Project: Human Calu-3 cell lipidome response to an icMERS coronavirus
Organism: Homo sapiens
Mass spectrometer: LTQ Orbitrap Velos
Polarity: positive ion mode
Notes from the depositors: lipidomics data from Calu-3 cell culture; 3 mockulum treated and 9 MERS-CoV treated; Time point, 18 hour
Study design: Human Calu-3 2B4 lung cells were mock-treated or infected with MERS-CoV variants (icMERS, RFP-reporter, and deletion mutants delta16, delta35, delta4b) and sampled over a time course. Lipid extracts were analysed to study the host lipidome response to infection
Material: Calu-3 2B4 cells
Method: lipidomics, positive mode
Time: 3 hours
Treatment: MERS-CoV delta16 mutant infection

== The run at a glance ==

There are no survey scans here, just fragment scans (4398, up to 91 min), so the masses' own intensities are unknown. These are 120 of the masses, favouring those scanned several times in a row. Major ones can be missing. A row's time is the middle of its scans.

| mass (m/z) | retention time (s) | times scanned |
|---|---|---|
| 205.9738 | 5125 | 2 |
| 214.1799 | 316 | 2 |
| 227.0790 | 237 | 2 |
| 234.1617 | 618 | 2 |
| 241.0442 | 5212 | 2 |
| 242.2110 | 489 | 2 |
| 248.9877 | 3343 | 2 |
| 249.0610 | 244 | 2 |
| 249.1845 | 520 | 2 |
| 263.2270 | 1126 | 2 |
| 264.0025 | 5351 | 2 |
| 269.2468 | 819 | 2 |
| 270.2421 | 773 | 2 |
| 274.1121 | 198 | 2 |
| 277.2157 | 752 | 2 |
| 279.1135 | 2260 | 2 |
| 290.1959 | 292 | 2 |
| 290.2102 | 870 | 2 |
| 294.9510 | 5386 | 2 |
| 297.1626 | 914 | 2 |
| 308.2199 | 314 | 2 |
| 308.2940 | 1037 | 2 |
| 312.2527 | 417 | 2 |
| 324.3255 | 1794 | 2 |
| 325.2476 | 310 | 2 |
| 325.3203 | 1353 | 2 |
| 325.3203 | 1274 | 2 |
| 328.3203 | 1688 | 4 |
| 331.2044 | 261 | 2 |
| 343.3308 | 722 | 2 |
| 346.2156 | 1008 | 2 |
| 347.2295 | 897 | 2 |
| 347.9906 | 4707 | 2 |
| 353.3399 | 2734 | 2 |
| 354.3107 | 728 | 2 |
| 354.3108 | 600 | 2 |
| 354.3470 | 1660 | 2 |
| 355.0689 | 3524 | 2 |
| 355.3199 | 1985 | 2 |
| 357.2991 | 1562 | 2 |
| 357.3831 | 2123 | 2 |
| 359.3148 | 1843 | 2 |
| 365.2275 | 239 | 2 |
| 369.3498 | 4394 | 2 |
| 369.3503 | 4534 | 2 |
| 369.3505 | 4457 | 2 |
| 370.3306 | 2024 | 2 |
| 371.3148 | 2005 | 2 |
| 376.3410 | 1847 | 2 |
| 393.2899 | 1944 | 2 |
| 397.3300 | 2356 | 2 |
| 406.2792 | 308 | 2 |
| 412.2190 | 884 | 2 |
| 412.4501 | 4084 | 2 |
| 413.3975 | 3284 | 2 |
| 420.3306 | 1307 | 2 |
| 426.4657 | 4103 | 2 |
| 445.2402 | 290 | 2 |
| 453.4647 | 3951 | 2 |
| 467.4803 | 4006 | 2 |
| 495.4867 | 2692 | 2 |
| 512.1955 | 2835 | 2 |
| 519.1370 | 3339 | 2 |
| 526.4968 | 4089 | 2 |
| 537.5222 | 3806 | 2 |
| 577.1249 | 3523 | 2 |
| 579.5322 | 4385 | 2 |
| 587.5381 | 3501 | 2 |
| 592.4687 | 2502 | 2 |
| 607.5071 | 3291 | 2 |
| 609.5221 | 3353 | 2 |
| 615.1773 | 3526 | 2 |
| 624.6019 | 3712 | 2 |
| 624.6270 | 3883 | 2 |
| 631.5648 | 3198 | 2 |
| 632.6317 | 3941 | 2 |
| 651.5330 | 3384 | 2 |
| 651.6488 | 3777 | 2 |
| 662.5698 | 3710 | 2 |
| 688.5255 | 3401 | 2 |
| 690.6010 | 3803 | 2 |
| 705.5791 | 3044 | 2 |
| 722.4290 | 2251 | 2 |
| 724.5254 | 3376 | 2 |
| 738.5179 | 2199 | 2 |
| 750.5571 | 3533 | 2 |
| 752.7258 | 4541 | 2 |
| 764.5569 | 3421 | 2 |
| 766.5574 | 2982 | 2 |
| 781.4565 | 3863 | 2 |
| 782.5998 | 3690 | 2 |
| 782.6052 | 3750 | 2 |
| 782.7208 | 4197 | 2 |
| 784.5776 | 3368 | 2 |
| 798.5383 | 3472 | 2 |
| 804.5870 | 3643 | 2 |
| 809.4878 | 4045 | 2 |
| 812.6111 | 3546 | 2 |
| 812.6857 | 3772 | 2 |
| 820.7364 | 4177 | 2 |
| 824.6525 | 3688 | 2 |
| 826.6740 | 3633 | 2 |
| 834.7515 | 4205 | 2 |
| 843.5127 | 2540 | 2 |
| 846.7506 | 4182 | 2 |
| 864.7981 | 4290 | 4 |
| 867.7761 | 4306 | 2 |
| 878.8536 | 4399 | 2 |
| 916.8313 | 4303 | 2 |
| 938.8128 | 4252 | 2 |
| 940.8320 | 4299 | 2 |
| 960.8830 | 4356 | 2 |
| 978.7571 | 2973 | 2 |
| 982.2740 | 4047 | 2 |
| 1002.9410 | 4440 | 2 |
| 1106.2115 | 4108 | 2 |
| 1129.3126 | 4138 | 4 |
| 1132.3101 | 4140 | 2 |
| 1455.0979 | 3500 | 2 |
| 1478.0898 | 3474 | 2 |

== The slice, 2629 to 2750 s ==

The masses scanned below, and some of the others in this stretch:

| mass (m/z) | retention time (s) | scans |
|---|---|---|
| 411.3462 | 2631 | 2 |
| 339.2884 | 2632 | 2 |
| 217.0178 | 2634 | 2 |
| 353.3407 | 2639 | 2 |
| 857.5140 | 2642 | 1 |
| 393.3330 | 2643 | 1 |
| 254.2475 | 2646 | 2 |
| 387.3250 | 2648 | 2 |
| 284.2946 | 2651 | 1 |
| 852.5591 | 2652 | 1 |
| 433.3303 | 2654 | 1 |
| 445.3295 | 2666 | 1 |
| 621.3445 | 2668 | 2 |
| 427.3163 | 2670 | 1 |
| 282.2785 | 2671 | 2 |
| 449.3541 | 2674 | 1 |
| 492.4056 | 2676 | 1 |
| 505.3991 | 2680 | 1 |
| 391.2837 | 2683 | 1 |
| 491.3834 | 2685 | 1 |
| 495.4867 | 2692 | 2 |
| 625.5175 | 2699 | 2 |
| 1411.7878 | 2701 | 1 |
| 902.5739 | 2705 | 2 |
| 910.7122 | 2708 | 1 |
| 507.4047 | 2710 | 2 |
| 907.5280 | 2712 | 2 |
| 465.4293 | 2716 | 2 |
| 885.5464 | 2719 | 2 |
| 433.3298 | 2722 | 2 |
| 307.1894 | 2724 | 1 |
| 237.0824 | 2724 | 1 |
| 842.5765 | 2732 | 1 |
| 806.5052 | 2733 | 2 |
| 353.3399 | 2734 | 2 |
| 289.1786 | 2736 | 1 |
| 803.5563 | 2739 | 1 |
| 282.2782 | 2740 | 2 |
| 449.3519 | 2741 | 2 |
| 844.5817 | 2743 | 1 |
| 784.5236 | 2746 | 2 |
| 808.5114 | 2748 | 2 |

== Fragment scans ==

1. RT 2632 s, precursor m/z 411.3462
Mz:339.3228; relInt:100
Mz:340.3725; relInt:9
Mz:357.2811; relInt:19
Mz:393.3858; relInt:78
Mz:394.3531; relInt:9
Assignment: Tentative composition C25H47O4+. A better scan would help confirm this.

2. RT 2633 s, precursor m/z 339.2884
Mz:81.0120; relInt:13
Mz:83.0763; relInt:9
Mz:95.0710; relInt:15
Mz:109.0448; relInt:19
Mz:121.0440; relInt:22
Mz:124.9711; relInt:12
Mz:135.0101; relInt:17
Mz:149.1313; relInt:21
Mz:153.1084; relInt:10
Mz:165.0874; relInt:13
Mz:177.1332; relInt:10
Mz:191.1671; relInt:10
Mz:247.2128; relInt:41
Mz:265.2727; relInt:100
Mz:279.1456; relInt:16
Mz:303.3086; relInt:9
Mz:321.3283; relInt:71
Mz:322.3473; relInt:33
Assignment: Tentative composition C21H39O3+.

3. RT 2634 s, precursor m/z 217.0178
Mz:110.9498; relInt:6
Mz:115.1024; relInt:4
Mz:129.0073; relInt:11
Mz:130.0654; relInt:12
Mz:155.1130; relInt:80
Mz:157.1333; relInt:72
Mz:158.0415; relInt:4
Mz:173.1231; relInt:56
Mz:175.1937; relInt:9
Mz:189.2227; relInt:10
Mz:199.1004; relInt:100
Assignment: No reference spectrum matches. Formula: undetermined.

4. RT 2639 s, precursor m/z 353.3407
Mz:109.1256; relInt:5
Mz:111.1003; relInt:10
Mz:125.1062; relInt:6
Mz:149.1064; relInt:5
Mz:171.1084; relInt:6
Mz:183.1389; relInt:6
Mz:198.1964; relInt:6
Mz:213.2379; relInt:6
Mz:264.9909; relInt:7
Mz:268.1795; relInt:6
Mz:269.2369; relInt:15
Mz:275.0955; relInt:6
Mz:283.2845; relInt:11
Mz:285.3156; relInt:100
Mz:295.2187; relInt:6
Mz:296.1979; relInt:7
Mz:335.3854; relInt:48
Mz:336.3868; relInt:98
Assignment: Tentative composition C23H45O2+. A better scan would help confirm this.

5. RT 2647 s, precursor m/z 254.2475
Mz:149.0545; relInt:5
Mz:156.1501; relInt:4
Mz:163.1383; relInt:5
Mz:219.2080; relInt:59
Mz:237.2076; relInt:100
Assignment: Tentative composition C16H32NO+.

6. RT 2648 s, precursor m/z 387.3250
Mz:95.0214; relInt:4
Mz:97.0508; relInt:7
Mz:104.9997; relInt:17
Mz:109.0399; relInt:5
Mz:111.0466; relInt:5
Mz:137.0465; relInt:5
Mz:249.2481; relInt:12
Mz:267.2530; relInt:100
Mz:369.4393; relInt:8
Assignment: Ion formula C26H43O2+; adduct and structure open. A better scan would help confirm this. Much of the strong signal is not assigned to this ion.

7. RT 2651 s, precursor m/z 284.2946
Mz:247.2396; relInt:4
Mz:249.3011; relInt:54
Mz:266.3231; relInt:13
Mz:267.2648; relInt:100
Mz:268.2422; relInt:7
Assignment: Tentative composition C18H38NO+.

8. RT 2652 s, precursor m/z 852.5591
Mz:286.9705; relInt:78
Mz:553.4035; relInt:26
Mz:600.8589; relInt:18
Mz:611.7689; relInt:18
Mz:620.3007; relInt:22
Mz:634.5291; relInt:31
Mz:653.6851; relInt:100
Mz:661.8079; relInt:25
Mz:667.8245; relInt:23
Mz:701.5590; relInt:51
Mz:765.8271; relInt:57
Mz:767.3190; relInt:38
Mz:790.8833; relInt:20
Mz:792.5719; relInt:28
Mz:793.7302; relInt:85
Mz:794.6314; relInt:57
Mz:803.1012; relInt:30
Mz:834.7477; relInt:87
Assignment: Tentative composition C43H83NO13P+. This ion alone may not settle the call. Much of the strong signal is not assigned to this ion.

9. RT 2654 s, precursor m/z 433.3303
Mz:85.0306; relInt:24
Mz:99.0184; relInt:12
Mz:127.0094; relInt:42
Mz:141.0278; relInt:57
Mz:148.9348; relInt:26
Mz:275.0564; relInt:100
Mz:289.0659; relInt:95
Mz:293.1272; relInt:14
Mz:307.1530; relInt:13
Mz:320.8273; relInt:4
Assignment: Tentative composition C27H45O4+. A better scan would help confirm this. Much of the strong signal is not assigned to this ion.

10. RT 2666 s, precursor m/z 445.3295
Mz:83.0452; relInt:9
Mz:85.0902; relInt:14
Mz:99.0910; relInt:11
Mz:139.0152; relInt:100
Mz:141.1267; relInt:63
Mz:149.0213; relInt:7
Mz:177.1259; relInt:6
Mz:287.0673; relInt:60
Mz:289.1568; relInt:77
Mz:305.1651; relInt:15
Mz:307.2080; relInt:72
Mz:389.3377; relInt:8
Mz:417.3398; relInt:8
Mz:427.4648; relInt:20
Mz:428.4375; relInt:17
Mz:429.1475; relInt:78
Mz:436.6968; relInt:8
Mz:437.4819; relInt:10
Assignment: Tentative composition C28H45O4+. A better scan would help confirm this. Much of the strong signal is not assigned to this ion.

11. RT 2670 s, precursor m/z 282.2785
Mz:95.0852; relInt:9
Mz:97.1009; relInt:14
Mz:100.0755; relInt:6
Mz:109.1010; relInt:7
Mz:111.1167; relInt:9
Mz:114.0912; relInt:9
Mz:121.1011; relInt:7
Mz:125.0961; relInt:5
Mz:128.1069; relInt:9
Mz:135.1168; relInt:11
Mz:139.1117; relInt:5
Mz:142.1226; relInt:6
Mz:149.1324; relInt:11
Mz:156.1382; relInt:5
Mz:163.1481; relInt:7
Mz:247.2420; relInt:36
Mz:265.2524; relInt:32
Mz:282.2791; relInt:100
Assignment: A weak lead: FA 18:1 amide, C18H35NO, [M+H]+.
Peaks: 95.0852 = C7H11+ | 97.1009 = C7H13+ | 100.0755 = C5H10NO+ | 109.1010 = C8H13+ | 111.1167 = C8H15+ | 114.0912 = C6H12NO+ | 121.1011 = C9H13+ | 125.0961 = C8H13O+ | 128.1069 = C7H14NO+ | 135.1168 = C10H15+ | 139.1117 = C9H15O+ | 142.1226 = C8H16NO+ | 149.1324 = C11H17+ | 156.1382 = C9H18NO+ | 247.2420 = C18H31+ loss of H2O + NH3 | 265.2524 = C18H33O+ loss of NH3 | 282.2791 = C18H36NO+ precursor

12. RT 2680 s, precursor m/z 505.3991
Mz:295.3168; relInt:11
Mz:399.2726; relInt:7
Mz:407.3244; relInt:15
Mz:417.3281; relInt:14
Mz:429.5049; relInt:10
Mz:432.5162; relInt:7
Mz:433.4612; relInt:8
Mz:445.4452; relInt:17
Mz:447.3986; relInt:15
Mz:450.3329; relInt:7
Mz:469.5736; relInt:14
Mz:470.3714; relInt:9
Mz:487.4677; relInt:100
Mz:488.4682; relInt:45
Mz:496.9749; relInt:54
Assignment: Tentative composition C30H53N2O4+. A better scan would help confirm this.

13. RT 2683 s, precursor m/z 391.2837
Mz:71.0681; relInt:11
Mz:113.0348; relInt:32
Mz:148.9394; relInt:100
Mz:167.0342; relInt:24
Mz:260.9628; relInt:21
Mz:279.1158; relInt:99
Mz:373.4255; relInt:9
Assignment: Tentative composition C24H39O4+. A better scan would help confirm this. Much of the strong signal is not assigned to this ion.

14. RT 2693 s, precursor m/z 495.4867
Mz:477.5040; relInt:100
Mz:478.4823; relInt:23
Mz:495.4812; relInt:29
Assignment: Ion formula C31H63N2O2+; adduct and structure open. A better scan would help confirm this. Much of the strong signal is not assigned to this ion.

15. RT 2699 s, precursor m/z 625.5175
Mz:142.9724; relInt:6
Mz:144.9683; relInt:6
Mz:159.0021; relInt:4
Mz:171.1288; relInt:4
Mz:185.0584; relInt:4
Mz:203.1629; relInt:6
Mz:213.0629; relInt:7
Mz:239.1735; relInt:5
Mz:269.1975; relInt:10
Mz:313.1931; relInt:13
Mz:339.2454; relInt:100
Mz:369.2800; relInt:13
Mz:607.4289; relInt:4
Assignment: Tentative composition C41H69O4+. A better scan would help confirm this.

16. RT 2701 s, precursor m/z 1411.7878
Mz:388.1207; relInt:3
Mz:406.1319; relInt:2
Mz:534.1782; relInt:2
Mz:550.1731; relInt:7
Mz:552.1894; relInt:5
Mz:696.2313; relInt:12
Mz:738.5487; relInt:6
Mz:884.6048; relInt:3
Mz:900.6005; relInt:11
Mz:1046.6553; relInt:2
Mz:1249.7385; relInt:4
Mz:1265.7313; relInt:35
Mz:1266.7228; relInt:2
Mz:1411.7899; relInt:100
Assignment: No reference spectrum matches. Formula: undetermined. Precursor loses C6H10O4 to 1265.7313, C6H10O5 to 1249.7385.

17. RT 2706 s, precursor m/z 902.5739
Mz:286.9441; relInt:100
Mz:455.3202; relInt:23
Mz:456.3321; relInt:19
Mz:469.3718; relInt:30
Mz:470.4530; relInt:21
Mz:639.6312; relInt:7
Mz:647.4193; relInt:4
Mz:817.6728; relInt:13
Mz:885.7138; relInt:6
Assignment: Tentative composition C47H85NO13P+. This ion alone may not settle the call.
Peaks: 286.9441 = C5H4O12P+ | 455.3202 = C22H47O9+ | 456.3321 = C25H46NO6+

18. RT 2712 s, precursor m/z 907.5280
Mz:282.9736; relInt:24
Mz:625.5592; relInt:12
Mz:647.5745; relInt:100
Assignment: C47H81NaO13P+; most likely C47H81O13P as [M+Na]+. No structure assigned. A better scan would help confirm this.

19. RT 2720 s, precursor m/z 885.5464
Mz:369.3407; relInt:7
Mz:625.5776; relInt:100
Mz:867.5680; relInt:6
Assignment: A weak lead: PI 38:5, C47H81O13P, [M+H]+. A better scan would help confirm this.
Peaks: 625.5776 = C39H77O5+

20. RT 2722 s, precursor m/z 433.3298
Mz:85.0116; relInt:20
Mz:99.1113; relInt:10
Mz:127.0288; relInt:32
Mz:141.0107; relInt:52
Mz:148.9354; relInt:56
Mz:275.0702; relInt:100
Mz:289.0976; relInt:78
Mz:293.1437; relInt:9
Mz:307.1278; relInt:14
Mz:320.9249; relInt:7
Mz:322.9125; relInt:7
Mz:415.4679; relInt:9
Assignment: Tentative composition C27H45O4+. A better scan would help confirm this. Much of the strong signal is not assigned to this ion.

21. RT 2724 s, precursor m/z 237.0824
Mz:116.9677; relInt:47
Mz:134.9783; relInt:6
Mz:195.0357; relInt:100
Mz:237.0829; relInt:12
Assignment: Reads as inorganic or metal-containing ion.

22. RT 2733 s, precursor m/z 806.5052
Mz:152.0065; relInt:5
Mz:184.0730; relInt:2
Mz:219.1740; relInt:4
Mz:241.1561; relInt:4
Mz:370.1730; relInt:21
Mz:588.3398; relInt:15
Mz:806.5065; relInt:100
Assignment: Tentatively CC(C)Cc1cc(Cn2c(=O)n(Cc3cc(CC(C)C)c(O)c(C(C)(C)C)c3)c(=O)n(Cc3cc(CC(C)C)c(O)c(C(C)(C)C)c3)c2=O)cc(C(C)(C)C)c1O or a related isomer (C48H69N3O6, [M+Na]+).
Peaks: 152.0065 = C3H3N3NaO3+ | 219.1740 = C15H23O+ | 241.1561 = C15H22NaO+ | 370.1730 = C18H25N3NaO4+ | 806.5065 = C48H69N3NaO6+ precursor

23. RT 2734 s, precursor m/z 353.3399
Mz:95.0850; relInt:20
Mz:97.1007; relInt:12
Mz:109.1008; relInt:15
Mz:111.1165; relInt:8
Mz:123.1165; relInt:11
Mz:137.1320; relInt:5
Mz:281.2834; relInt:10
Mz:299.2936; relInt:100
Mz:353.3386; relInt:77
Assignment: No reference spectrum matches. Formula candidates: C23H45O2+ 0.89. Top candidate: [M+H]+ of C23H44O2. If C23H45O2+: fragment formulas: 299.2936 C19H39O2+, 281.2834 C19H37O+, 137.1320 C10H17+, 123.1165 C9H15+, 111.1165 C8H15+, 109.1008 C8H13+, 97.1007 C7H13+, 95.0850 C7H11+.

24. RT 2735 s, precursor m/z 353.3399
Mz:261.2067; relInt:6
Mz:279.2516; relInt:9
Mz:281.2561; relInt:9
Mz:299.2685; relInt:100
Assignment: Tentative composition C23H45O2+. A better scan would help confirm this.

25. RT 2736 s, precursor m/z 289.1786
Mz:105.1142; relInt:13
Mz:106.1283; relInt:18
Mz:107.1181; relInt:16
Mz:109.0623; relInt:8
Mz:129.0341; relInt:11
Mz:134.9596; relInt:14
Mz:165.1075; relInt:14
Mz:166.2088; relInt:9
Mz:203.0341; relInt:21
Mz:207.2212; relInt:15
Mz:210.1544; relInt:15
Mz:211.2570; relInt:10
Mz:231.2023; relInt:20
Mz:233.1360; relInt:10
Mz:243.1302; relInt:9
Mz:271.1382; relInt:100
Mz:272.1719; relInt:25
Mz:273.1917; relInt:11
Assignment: Tentative composition C18H25O3+. A better scan would help confirm this. Much of the strong signal is not assigned to this ion.

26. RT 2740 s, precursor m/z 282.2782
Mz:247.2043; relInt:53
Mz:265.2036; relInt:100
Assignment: Ion formula C18H36NO+; adduct and structure open. A better scan would help confirm this. Much of the strong signal is not assigned to this ion.

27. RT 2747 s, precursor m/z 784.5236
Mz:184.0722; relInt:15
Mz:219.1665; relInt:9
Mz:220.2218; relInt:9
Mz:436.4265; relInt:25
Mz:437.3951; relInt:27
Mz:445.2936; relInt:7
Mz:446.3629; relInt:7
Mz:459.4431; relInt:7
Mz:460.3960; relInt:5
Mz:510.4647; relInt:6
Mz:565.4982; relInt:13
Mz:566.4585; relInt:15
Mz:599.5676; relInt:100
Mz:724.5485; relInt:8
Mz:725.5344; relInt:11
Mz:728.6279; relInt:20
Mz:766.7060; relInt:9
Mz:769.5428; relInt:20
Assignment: Tentative composition C48H70N3O6+. This ion alone may not settle the call. Much of the strong signal is not assigned to this ion.

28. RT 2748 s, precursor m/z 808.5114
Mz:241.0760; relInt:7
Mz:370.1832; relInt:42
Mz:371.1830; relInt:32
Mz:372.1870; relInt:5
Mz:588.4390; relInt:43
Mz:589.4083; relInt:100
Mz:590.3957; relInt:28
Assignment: Tentative composition C48H69N3NaO6+. What was isolated is the M+2 isotope of that ion.

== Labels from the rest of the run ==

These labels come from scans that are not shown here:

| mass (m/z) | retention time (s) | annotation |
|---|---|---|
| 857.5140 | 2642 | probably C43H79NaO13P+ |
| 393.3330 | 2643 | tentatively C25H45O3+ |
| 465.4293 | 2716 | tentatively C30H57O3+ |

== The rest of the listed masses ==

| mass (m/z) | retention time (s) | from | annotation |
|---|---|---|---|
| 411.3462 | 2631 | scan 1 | tentatively C25H47O4+ |
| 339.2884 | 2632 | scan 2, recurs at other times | tentatively C21H39O3+ (perhaps background, or a peak's tail) |
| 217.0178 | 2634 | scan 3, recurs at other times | unlabelled (perhaps background, or a peak's tail) |
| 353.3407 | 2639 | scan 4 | tentatively C23H45O2+ |
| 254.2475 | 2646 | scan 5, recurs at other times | tentatively C16H32NO+ (perhaps background, or a peak's tail) |
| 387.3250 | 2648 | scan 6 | probably C26H43O2+ (the spectrum may be mixed) |
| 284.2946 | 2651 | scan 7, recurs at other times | tentatively C18H38NO+ (perhaps background, or a peak's tail) |
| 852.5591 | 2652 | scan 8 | tentatively C43H83NO13P+ (the spectrum may be mixed) |
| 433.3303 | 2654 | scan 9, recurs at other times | tentatively C27H45O4+ (the spectrum may be mixed) (perhaps background, or a peak's tail) |
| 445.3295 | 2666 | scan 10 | tentatively C28H45O4+ (the spectrum may be mixed) |
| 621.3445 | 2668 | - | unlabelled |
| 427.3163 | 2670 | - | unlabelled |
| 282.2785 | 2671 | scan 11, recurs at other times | tentatively FA 18:1 amide, C18H35NO [M+H]+, usually a lab contaminant (perhaps background, or a peak's tail) |
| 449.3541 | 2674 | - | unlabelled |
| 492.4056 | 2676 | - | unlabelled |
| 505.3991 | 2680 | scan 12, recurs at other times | tentatively C30H53N2O4+ (perhaps background, or a peak's tail) |
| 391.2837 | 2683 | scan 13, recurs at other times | tentatively C24H39O4+ (the spectrum may be mixed) (perhaps background, or a peak's tail) |
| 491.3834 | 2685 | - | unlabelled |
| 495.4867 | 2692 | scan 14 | probably C31H63N2O2+ (the spectrum may be mixed) |
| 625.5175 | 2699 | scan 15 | tentatively C41H69O4+ |
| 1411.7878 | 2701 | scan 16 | unlabelled |
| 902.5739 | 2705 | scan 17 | tentatively C47H85NO13P+ |
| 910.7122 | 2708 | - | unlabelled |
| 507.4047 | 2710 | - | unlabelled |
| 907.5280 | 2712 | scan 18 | probably C47H81O13P [M+Na]+ |
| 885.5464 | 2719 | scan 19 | tentatively PI 38:5, C47H81O13P [M+H]+ |
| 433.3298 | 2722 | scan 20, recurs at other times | tentatively C27H45O4+ (the spectrum may be mixed) (perhaps background, or a peak's tail) |
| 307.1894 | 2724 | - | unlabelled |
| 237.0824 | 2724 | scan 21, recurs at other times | probably an inorganic or metal-containing ion (perhaps background, or a peak's tail) |
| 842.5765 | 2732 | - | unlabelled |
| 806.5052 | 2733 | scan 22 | tentatively CC(C)Cc1cc(Cn2c(=O)n(Cc3cc(CC(C)C)c(O)c(C(C)(C)C)c3)c(=O)n(Cc3cc(CC(C)C)c(O)c(C(C)(C)C)c3)c2=O)cc(C(C)(C)C)c1O or an isomer, C48H69N3O6 [M+Na]+, usually a lab contaminant |
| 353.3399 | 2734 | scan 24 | tentatively C23H45O2+ |
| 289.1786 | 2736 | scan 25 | tentatively C18H25O3+ (the spectrum may be mixed) |
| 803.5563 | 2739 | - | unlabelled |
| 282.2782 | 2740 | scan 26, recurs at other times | probably C18H36NO+ (the spectrum may be mixed) (perhaps background, or a peak's tail) |
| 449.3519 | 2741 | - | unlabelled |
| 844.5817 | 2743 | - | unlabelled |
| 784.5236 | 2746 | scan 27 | tentatively C48H70N3O6+ (the spectrum may be mixed) |
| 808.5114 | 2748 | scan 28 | perhaps an isotope peak of C48H69N3NaO6+ |